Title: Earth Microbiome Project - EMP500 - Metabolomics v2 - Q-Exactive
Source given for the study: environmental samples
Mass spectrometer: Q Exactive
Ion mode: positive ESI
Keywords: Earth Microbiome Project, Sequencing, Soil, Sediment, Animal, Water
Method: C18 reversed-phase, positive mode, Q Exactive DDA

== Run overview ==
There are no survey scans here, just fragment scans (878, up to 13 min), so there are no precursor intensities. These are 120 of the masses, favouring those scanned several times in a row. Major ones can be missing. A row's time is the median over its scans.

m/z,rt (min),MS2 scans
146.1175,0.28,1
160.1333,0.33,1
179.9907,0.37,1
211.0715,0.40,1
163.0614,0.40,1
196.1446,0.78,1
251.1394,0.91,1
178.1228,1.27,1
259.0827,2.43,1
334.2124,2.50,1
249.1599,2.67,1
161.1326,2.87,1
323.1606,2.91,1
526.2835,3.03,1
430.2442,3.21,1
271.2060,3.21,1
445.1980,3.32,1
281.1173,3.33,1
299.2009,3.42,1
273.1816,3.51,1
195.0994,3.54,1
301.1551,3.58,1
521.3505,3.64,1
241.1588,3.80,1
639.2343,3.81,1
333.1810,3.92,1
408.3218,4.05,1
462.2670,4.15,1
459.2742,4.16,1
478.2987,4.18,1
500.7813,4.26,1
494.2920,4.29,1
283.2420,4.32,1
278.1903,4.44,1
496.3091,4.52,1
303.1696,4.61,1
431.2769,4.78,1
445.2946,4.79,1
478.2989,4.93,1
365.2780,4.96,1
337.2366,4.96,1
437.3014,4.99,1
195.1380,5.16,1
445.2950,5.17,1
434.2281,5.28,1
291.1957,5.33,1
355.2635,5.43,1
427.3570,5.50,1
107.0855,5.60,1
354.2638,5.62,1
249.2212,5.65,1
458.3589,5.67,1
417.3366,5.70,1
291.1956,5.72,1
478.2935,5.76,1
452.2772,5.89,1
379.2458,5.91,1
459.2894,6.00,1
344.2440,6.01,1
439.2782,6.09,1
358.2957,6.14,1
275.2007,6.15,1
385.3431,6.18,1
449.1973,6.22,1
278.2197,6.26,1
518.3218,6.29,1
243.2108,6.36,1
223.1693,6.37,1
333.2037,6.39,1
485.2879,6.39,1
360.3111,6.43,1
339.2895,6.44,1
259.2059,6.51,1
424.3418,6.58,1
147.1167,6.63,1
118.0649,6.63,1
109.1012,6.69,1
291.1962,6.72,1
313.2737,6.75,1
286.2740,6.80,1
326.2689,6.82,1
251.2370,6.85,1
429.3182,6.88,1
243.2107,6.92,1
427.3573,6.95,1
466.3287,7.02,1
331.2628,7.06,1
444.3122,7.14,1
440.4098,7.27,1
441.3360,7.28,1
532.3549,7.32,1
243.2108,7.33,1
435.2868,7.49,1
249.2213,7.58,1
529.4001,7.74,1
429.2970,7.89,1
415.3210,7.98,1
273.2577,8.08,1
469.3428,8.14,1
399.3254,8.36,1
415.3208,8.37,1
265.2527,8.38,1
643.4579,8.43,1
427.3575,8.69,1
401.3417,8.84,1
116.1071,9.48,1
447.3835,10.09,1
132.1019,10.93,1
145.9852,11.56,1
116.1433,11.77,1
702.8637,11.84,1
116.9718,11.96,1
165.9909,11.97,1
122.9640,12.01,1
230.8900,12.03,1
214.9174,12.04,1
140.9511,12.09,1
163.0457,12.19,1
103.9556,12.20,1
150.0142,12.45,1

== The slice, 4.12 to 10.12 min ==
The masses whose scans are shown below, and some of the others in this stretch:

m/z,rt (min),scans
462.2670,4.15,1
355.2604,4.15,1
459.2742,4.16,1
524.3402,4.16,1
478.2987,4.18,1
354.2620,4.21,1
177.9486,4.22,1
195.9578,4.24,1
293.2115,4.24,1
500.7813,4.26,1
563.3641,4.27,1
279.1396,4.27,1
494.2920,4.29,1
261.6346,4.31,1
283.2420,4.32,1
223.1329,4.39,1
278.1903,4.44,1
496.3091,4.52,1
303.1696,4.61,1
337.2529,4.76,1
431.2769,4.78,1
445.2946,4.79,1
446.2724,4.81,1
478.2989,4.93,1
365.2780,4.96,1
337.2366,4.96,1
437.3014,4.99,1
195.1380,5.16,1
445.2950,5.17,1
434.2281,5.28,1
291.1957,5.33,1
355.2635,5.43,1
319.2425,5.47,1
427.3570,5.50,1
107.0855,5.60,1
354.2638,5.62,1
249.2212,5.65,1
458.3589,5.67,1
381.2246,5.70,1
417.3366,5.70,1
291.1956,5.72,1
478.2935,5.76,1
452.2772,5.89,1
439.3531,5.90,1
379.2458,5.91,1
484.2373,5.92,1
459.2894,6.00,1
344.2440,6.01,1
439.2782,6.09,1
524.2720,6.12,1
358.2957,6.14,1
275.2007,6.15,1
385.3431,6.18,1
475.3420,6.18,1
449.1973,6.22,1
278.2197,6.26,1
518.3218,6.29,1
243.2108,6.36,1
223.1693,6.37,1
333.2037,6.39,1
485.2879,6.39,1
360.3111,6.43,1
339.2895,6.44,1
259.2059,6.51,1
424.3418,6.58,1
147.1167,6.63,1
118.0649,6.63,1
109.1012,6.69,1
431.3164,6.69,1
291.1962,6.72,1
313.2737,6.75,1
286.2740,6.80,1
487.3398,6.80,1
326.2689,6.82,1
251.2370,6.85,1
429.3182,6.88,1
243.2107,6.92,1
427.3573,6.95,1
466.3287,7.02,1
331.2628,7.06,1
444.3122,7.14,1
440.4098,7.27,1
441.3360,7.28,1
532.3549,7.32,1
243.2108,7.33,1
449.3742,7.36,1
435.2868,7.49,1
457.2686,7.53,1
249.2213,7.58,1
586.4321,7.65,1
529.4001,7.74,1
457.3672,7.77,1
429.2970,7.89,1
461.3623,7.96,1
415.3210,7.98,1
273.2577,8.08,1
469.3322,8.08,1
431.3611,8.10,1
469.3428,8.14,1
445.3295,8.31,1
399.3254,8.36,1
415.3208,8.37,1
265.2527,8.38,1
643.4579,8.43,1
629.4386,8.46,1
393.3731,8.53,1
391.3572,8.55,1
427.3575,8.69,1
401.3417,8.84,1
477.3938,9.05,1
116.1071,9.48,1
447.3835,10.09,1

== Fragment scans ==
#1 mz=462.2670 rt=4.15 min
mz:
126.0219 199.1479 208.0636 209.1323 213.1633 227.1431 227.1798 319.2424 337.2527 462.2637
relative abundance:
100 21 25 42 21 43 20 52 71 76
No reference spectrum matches. Ranked ion formulas (unconfirmed): C26H40NO4S+ 0.80. Assuming C26H40NO4S+: fragments: 337.2527 C24H33O+, 319.2424 C24H31+, 227.1798 C17H23+, 227.1431 C16H19O+, 213.1633 C16H21+, 209.1323 C16H17+, 208.0636 C7H14NO4S+, 199.1479 C15H19+, 126.0219 C2H8NO3S+.

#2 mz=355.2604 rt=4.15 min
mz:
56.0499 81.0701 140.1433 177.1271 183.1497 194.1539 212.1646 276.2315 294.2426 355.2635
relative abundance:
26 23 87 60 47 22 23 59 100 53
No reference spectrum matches. Ranked ion formulas (unconfirmed): C19H35N2O4+ 0.72. Top candidate: [M+H]+ of C19H34N2O4. Assuming C19H35N2O4+: assigned ions: 294.2426 C18H32NO2+, 276.2315 C18H30NO+, 212.1646 C12H22NO2+, 194.1539 C12H20NO+, 183.1497 C10H19N2O+, 177.1271 C12H17O+, 140.1433 C9H18N+, 81.0701 C6H9+, 56.0499 C3H6N+.

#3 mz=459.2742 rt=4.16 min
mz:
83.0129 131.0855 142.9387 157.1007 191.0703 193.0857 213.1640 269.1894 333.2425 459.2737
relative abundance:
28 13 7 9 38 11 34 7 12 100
Composition C27H39O6+; not identified further. Class: Steroids and steroid derivatives. A better scan would help confirm this.
Peak formulas, by exact mass:
- 83.0129: C4H3O2+
- 131.0855: C10H11+
- 157.1007: C12H13+
- 191.0703: C11H11O3+
- 193.0857: C11H13O3+
- 213.1640: C16H21+
- 269.1894: C19H25O+ (loss of C8H14O5)
- 333.2425: C21H33O3+ (loss of C6H6O3)
- 459.2737: C27H39O6+ precursor

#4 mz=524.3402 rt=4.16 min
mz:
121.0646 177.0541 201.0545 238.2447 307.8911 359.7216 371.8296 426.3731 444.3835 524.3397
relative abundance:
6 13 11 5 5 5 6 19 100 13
Best ion formula, uncertain: C29H50NO5S+.
Peak formulas, by exact mass:
- 121.0646: C8H9O+
- 177.0541: C10H9O3+
- 201.0545: C12H9O3+
- 426.3731: C29H48NO+ (loss of H2O4S)
- 444.3835: C29H50NO2+ (loss of SO3)
- 524.3397: C29H50NO5S+ precursor

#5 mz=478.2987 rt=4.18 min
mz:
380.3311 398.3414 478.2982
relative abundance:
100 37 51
Best ion formula, uncertain: C27H44NO4S+.
Peak formulas, by exact mass:
- 380.3311: C27H42N+ (loss of H2O4S)
- 398.3414: C27H44NO+ (loss of SO3)
- 478.2982: C27H44NO4S+ precursor

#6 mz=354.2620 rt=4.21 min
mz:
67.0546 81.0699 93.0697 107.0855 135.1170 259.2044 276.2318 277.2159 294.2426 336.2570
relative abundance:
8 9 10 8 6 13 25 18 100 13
Best ion formula, uncertain: C20H36NO4+.
Peak formulas, by exact mass:
- 67.0546: C5H7+
- 81.0699: C6H9+
- 93.0697: C7H9+
- 107.0855: C8H11+
- 135.1170: C10H15+
- 276.2318: C18H30NO+ (loss of C2H6O3)
- 277.2159: C18H29O2+ (loss of C2H7NO2)
- 294.2426: C18H32NO2+ (loss of C2H4O2)

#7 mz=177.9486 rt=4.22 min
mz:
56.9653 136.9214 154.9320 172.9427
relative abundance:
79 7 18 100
Reads as inorganic or metal-containing ion.

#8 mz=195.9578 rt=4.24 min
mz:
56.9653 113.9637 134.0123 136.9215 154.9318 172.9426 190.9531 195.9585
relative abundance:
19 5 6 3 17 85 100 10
Reads as inorganic or metal-containing ion.

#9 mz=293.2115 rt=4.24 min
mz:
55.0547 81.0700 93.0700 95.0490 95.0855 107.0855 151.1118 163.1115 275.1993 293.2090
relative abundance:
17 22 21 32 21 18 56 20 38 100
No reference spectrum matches. Formula: undetermined. Fragments with one fitting formula: 163.1115 C11H15O+, 151.1118 C10H15O+, 107.0855 C8H11+, 95.0855 C7H11+, 95.0490 C6H7O+, 93.0700 C7H9+, 81.0700 C6H9+, 55.0547 C4H7+.

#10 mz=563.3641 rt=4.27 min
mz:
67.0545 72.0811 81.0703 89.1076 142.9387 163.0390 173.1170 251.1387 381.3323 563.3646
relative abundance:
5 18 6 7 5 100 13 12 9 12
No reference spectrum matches. Formula: undetermined. Fragments with one fitting formula: 173.1170 C9H17O3+, 89.1076 C4H13N2+, 81.0703 C6H9+, 72.0811 C4H10N+, 67.0545 C5H7+.

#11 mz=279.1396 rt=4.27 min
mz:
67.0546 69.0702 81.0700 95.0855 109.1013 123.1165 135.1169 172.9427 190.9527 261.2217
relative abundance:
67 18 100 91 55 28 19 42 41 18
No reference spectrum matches. Formula: undetermined. Fragments with one fitting formula: 135.1169 C10H15+, 123.1165 C9H15+, 109.1013 C8H13+, 95.0855 C7H11+, 81.0700 C6H9+, 69.0702 C5H9+, 67.0546 C5H7+.

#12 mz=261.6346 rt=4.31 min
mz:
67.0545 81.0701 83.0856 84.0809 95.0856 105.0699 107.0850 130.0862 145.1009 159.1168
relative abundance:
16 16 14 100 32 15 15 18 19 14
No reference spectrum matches. Formula: undetermined.

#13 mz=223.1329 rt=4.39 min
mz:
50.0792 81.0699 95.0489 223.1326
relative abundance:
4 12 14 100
Ion C13H19O3+, likely [M+H]+ of C13H18O3; structure open.
Peak formulas, by exact mass:
- 81.0699: C6H9+ (loss of C7H10O3)
- 95.0489: C6H7O+ (loss of C7H12O2)
- 223.1326: C13H19O3+ precursor

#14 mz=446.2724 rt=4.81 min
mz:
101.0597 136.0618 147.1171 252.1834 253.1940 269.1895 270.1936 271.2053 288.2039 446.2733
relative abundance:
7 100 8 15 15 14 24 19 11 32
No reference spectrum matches. Formula: undetermined. Fragments with one fitting formula: 147.1171 C11H15+, 136.0618 C5H6N5+, 101.0597 C5H9O2+.

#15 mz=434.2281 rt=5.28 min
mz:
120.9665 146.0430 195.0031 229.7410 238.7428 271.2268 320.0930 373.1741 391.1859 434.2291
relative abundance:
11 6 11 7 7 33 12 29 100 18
Likely the lipid LPE 13:0 (C18H38NO7P, [M+Na]+).
Peak formulas, by exact mass:
- 146.0430: C3H9NNaO4+
- 195.0031: C3H9NaO6P+
- 271.2268: C16H31O3+ (loss of C2H7NNaO4P)
- 373.1741: C16H31NaO6P+ (loss of C2H7NO)
- 391.1859: C16H33NaO7P+ (loss of C2H5N)
- 434.2291: C18H38NNaO7P+ precursor

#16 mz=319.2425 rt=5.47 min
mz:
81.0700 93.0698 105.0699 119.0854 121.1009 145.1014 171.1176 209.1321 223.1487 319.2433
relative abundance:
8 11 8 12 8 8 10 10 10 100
Best ion formula, uncertain: C24H31+. This spectrum alone may not be enough to confirm it.
Peak formulas, by exact mass:
- 81.0700: C6H9+
- 93.0698: C7H9+
- 105.0699: C8H9+
- 119.0854: C9H11+
- 121.1009: C9H13+ (loss of C15H18)
- 145.1014: C11H13+ (loss of C13H18)
- 171.1176: C13H15+ (loss of C11H16)
- 209.1321: C16H17+ (loss of C8H14)
- 223.1487: C17H19+ (loss of C7H12)
- 319.2433: C24H31+ precursor

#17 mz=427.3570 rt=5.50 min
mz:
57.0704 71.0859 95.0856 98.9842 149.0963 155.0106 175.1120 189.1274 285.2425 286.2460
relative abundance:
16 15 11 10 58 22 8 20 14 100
Best ion formula, uncertain: C29H47O2+. Some main peaks are unassigned, so the spectrum may be mixed.

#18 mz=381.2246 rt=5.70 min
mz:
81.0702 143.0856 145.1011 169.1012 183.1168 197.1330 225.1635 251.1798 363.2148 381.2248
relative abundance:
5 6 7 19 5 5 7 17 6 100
Best ion formula, uncertain: C19H34NaO6+. Another ion of the same compound would help confirm this.
Peak formulas, by exact mass:
- 81.0702: C6H9+
- 143.0856: C11H11+
- 145.1011: C11H13+
- 169.1012: C13H13+
- 183.1168: C14H15+
- 197.1330: C15H17+
- 225.1635: C17H21+
- 363.2148: C19H32NaO5+ (loss of H2O)
- 381.2248: C19H34NaO6+ precursor

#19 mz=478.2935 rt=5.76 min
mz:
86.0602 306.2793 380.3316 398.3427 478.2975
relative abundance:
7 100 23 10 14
Tentatively GP-NAE 18:2, CCCCCC=CCC=CCCCCCCCC(=O)NCCOP(=O)(O)OCC(O)CO or a related isomer (C23H44NO7P, [M+H]+). Class: Glycerophospholipids.
Peak formulas, by exact mass:
- 86.0602: C4H8NO+
- 306.2793: C20H36NO+ (loss of C3H9O6P)
- 478.2975: C23H45NO7P+ precursor

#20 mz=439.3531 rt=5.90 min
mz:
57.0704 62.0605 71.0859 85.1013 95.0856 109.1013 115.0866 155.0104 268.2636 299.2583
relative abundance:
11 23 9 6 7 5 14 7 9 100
Ion C25H47N2O4+, likely [M+H]+ of C25H46N2O4; structure open. A better scan would help confirm this.
Peak formulas, by exact mass:
- 57.0704: C4H9+
- 62.0605: C2H8NO+
- 71.0859: C5H11+
- 85.1013: C6H13+
- 95.0856: C7H11+
- 109.1013: C8H13+
- 115.0866: C5H11N2O+
- 268.2636: C17H34NO+ (loss of C8H13NO3)
- 299.2583: C18H35O3+ (loss of C7H12N2O)

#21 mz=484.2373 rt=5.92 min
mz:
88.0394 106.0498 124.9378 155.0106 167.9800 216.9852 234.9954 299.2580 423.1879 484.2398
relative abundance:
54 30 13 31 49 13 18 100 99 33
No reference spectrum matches. Formula: undetermined. Fragments with one fitting formula: 106.0498 C3H8NO3+, 88.0394 C3H6NO2+.

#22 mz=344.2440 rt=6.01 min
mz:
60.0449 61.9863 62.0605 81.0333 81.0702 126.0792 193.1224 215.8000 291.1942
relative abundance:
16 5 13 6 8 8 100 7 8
Best ion formula, uncertain: C18H34NO5+. A better scan would help confirm this. Some main peaks are unassigned, so the spectrum may be mixed.

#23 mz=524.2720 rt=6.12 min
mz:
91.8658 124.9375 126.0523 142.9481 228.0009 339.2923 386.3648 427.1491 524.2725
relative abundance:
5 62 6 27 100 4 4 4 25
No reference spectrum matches. Ranked ion formulas (unconfirmed): C24H48NO5P2S+ 0.14.

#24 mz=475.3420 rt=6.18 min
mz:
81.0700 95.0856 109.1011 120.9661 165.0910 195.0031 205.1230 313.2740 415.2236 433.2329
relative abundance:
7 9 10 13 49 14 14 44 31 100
Best ion formula, uncertain: C29H47O5+. Some main peaks are unassigned, so the spectrum may be mixed.

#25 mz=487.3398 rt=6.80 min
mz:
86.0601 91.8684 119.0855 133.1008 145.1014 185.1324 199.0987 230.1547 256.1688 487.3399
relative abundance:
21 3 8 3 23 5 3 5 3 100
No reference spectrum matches. Formula: undetermined. Fragments with one fitting formula: 145.1014 C11H13+, 133.1008 C10H13+, 119.0855 C9H11+, 86.0601 C4H8NO+.

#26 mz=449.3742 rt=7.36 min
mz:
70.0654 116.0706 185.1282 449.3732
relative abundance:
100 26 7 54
Best ion formula, uncertain: C27H49N2O3+.
Peak formulas, by exact mass:
- 70.0654: C4H8N+
- 116.0706: C5H10NO2+
- 185.1282: C9H17N2O2+
- 449.3732: C27H49N2O3+ precursor

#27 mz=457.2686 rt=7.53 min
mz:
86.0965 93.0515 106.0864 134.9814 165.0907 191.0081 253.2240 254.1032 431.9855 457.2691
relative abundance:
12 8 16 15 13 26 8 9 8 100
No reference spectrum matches. Formula: undetermined. Fragments with one fitting formula: 106.0864 C4H12NO2+, 86.0965 C5H12N+.

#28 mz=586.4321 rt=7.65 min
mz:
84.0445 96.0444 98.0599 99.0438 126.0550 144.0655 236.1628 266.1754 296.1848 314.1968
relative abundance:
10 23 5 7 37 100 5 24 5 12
Best ion formula, uncertain: C32H60NO8+.
Peak formulas, by exact mass:
- 84.0445: C4H6NO+
- 96.0444: C5H6NO+
- 98.0599: C5H8NO+
- 99.0438: C5H7O2+
- 126.0550: C6H8NO2+
- 144.0655: C6H10NO3+
- 266.1754: C15H24NO3+
- 296.1848: C16H26NO4+
- 314.1968: C16H28NO5+

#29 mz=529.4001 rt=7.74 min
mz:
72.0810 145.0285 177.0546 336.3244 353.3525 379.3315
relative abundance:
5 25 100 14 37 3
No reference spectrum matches. Ranked ion formulas (unconfirmed): C32H53N2O4+ 0.87. Assuming C32H53N2O4+: fragments: 353.3525 C22H45N2O+, 177.0546 C10H9O3+, 145.0285 C9H5O2+, 72.0810 C4H10N+.

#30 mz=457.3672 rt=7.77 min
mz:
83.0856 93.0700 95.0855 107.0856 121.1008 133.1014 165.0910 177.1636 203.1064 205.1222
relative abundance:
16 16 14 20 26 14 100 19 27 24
Ion C30H49O3+, likely [M+H]+ of C30H48O3; structure open.
Ranked candidates for C30H48O3 [M+H]+:
- Oleanolic acid, CC1(C)CCC2(C(=O)O)CCC3(C)C(=CCC4C5(C)CCC(O)C(C)(C)C5CCC43C)C2C1, p=0.20
- CCC(C)=CCCC(C)=CCCC(C)=CCCC(C)(O)CCc1c(C)c(O)c(C)c(C)c1O, p=0.08
- Beta-Boswellic acid, CC1CCC2(C)CCC3(C)C(=CCC4C5(C)CCC(O)C(C)(C(=O)O)C5CCC43C)C2C1C, p=0.08
- Katonic acid, CC1(C(=O)O)CCC2(C)CCC3(C)C(=CCC4C5(C)CCC(O)C(C)(C)C5CCC43C)C2C1, p=0.07
- Ursolic acid, CC1CCC2(C(=O)O)CCC3(C)C(=CCC4C5(C)CCC(O)C(C)(C)C5CCC43C)C2C1C, p=0.04
- none of these, p=0.53
Peak formulas, by exact mass:
- 83.0856: C6H11+
- 93.0700: C7H9+
- 95.0855: C7H11+
- 107.0856: C8H11+
- 121.1008: C9H13+
- 133.1014: C10H13+
- 165.0910: C10H13O2+
- 177.1636: C13H21+
- 203.1064: C13H15O2+
- 205.1222: C13H17O2+

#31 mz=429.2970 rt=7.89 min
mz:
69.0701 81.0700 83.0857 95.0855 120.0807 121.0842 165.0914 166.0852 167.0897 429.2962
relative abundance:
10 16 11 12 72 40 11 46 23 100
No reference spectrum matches. Formula: undetermined. Fragments with one fitting formula: 165.0914 C10H13O2+, 120.0807 C8H10N+, 95.0855 C7H11+, 83.0857 C6H11+, 81.0700 C6H9+, 69.0701 C5H9+.

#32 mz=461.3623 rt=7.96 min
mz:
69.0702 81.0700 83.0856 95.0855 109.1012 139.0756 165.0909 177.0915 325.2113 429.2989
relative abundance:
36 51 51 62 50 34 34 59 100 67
Best ion formula, uncertain: C29H49O4+.
Peak formulas, by exact mass:
- 69.0702: C5H9+
- 81.0700: C6H9+
- 83.0856: C6H11+
- 95.0855: C7H11+
- 109.1012: C8H13+
- 139.0756: C8H11O2+
- 165.0909: C10H13O2+
- 177.0915: C11H13O2+

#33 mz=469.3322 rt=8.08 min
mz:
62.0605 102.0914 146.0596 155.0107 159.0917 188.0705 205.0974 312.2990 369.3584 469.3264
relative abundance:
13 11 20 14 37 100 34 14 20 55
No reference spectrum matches. Formula: undetermined. Fragments with one fitting formula: 159.0917 C10H11N2+, 146.0596 C9H8NO+, 102.0914 C5H12NO+, 62.0605 C2H8NO+.

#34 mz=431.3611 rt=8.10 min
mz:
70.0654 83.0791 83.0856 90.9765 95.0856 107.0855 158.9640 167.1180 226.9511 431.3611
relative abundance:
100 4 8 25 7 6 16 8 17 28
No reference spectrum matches. Formula: undetermined. Fragments with one fitting formula: 167.1180 C9H15N2O+, 107.0855 C8H11+, 95.0856 C7H11+, 83.0856 C6H11+, 70.0654 C4H8N+.

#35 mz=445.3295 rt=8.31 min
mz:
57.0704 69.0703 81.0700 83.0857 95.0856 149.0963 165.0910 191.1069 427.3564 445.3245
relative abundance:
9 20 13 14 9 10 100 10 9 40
Best ion formula, uncertain: C28H45O4+. A better scan would help confirm this.
Peak formulas, by exact mass:
- 57.0704: C4H9+
- 69.0703: C5H9+
- 81.0700: C6H9+
- 83.0857: C6H11+
- 95.0856: C7H11+
- 149.0963: C10H13O+
- 165.0910: C10H13O2+
- 191.1069: C12H15O2+

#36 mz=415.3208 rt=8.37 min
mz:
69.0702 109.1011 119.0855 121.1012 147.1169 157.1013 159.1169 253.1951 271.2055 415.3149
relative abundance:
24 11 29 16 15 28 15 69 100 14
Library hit: diosgenin; C27H42O3; [M+H]+; CC1CCC2(OC1)OC1CC3C4CC=C5CC(O)CCC5(C)C4CCC3(C)C1C2C.
Peak formulas, by exact mass:
- 69.0702: C5H9+
- 109.1011: C8H13+
- 119.0855: C9H11+
- 121.1012: C9H13+
- 147.1169: C11H15+
- 157.1013: C12H13+
- 159.1169: C12H15+
- 253.1951: C19H25+ (loss of C8H18O3)
- 271.2055: C19H27O+ (loss of C8H16O2)

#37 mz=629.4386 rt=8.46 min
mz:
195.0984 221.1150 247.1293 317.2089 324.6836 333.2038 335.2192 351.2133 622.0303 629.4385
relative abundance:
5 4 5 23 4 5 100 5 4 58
Ion C36H62NaO7+, likely [M+Na]+ of C36H62O7; structure open.
Ranked candidates for C36H62O7 [M+Na]+:
- CCCCCC1OC1CC=CCCCCCCCC(=O)OOC(=O)CCCCCCCC1OC1CC1OC1CCCCC (in silico), p=0.09
- CCCCCC1OC1CC=CCCCCCCCC(=O)OOOC(=O)CCCCCCCC=CCC1OC1CCCCC (in silico), p=0.07
- none of these, p=0.84
Peak formulas, by exact mass:
- 195.0984: C9H16NaO3+
- 221.1150: C11H18NaO3+
- 317.2089: C18H30NaO3+
- 333.2038: C18H30NaO4+
- 335.2192: C18H32NaO4+
- 351.2133: C18H32NaO5+
- 629.4385: C36H62NaO7+ precursor

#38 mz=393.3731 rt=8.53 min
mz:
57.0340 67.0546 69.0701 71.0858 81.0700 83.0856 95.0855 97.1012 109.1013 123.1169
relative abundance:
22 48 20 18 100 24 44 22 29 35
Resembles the [M+H]+ spectrum of FA 22:1 (m/z 339.3258); the precursor differs by +C4H6. (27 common, 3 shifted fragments) That gives C26H48O2 ([M+H]+). The formula is firmer than the structure.
Peak formulas, by exact mass:
- 57.0340: C3H5O+
- 67.0546: C5H7+
- 69.0701: C5H9+
- 71.0858: C5H11+
- 81.0700: C6H9+
- 83.0856: C6H11+
- 95.0855: C7H11+
- 97.1012: C7H13+
- 109.1013: C8H13+
- 123.1169: C9H15+

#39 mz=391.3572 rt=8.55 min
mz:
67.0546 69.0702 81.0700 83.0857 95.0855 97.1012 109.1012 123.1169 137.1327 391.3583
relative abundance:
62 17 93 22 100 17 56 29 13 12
Composition C26H47O2+; not identified further. Class: Fatty Acyls.
Peak formulas, by exact mass:
- 67.0546: C5H7+
- 69.0702: C5H9+
- 81.0700: C6H9+
- 83.0857: C6H11+
- 95.0855: C7H11+
- 97.1012: C7H13+
- 109.1012: C8H13+
- 123.1169: C9H15+
- 137.1327: C10H17+
- 391.3583: C26H47O2+ precursor

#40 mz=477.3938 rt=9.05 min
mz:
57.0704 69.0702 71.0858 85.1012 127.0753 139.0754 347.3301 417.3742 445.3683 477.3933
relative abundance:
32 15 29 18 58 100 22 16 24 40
Composition C30H53O4+; not identified further.
Peak formulas, by exact mass:
- 57.0704: C4H9+
- 69.0702: C5H9+
- 71.0858: C5H11+
- 85.1012: C6H13+
- 127.0753: C7H11O2+
- 139.0754: C8H11O2+
- 347.3301: C24H43O+ (loss of C6H10O3)
- 417.3742: C28H49O2+ (loss of C2H4O2)
- 445.3683: C29H49O3+ (loss of CH4O)
- 477.3933: C30H53O4+ precursor

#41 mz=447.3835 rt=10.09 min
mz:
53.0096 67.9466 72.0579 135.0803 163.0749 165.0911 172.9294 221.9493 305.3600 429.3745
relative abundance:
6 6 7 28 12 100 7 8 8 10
Ion C29H51O3+, likely [M+H]+ of C29H50O3; structure open. Class: Prenol lipids.
Ranked candidates for C29H50O3 [M+H]+:
- Tocopherylquinone, CC1=C(C)C(=O)C(CCC(C)(O)CCCC(C)CCCC(C)CCCC(C)C)=C(C)C1=O, p=0.42
- Cc1c(O)c(C)c2c(c1CO)OC(C)(CCCC(C)CCCC(C)CCCC(C)C)CC2, p=0.17
- CC1=C(C)C2=C(CCC(C)(CCCC(C)CCCC(C)CCCC(C)C)O2)C(C)(O)C1=O, p=0.06
- CC1=C(C)C2(O)OC(C)(CCCC(C)CCCC(C)CCCC(C)C)CCC2=C(C)C1=O, p=0.05
- CCCCCCCCCCCCCCCCC1(C)CCC2=C(C)C(=O)C(C)=C(C)C2(O)O1, p=0.05
- none of these, p=0.25
Peak formulas, by exact mass:
- 135.0803: C9H11O+
- 163.0749: C10H11O2+
- 165.0911: C10H13O2+

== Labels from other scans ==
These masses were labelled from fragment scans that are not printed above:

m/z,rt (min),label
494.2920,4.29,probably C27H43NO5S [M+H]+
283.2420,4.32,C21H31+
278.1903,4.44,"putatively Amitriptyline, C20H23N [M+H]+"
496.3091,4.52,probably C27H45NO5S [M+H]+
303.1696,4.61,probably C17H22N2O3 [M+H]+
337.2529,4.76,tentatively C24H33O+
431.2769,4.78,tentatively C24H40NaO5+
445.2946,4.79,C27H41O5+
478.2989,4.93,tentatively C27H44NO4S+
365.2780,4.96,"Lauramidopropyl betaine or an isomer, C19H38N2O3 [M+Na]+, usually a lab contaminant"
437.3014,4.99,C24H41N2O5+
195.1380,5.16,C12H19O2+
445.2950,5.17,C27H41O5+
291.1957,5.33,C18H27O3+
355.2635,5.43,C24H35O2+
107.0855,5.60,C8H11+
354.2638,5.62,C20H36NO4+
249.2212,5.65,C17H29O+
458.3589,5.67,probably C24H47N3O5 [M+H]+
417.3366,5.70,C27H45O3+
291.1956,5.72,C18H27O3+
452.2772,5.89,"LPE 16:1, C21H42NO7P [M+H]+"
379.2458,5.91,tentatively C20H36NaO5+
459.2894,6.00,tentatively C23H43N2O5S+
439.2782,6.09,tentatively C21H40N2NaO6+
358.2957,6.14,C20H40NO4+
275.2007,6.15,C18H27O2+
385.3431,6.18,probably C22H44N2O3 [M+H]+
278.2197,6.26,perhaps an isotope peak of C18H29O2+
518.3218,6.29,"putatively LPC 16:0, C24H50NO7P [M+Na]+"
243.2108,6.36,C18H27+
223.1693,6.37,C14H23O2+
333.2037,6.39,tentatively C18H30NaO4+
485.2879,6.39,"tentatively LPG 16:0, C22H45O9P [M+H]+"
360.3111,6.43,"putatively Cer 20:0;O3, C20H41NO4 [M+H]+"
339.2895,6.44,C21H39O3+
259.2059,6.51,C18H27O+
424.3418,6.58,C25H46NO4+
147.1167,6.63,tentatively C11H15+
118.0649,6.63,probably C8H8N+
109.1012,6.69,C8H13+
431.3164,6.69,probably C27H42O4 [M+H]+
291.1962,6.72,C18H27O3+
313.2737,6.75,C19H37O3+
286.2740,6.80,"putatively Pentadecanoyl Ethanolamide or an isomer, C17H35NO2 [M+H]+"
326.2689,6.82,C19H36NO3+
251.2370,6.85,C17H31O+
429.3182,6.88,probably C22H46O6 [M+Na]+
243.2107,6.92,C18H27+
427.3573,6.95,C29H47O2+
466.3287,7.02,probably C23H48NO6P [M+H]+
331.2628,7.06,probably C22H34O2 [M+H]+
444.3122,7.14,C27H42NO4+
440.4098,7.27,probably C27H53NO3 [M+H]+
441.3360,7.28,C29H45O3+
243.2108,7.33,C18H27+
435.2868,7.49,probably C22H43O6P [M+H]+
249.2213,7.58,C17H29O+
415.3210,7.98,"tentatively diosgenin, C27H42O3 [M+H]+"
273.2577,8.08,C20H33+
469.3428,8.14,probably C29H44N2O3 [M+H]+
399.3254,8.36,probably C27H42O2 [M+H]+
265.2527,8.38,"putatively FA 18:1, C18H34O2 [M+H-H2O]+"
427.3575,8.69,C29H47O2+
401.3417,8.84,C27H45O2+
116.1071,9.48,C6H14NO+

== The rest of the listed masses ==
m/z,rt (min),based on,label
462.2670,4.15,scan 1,not assigned
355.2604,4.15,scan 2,not assigned
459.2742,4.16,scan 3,probably C27H39O6+
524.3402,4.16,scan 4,tentatively C29H50NO5S+
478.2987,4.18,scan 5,tentatively C27H44NO4S+
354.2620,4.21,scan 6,tentatively C20H36NO4+
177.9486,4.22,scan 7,probably an inorganic or metal-containing ion
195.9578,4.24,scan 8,probably an inorganic or metal-containing ion
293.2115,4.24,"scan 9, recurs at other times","not assigned (perhaps background, or a peak's tail)"
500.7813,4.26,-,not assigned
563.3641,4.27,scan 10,not assigned
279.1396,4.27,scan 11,not assigned
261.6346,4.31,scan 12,not assigned
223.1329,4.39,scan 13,probably C13H18O3 [M+H]+
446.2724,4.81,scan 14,not assigned
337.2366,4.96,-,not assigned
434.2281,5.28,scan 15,"likely LPE 13:0, C18H38NO7P [M+Na]+"
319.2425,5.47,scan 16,tentatively C24H31+
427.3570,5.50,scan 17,tentatively C29H47O2+ (the spectrum may be mixed)
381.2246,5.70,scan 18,tentatively C19H34NaO6+
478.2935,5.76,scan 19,"tentatively GP-NAE 18:2 or an isomer, C23H44NO7P [M+H]+"
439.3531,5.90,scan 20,probably C25H46N2O4 [M+H]+
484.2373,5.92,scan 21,not assigned
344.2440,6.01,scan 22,tentatively C18H34NO5+ (the spectrum may be mixed)
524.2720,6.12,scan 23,not assigned
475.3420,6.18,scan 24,tentatively C29H47O5+ (the spectrum may be mixed)
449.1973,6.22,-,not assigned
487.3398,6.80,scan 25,not assigned
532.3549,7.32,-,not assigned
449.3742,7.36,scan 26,tentatively C27H49N2O3+
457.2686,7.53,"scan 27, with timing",probably [M+Na]+ of the molecule that gives 435.2868 (C22H43O6P)
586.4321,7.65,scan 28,tentatively C32H60NO8+
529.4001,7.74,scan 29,not assigned
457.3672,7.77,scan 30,probably C30H48O3 [M+H]+
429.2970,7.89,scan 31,not assigned
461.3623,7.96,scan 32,tentatively C29H49O4+
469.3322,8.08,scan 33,not assigned
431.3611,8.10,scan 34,not assigned
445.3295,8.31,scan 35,tentatively C28H45O4+
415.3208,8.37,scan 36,"putatively diosgenin, C27H42O3 [M+H]+"
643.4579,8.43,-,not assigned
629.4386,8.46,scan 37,probably C36H62O7 [M+Na]+
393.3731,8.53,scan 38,probably C26H48O2 [M+H]+
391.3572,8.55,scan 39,C26H47O2+
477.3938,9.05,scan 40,C30H53O4+
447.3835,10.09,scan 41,probably C29H50O3 [M+H]+

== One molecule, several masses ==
- At 7.49 min, 2 masses probably come from one molecule, C22H43O6P: 435.2868 [M+H]+ and 457.2686 [M+Na]+.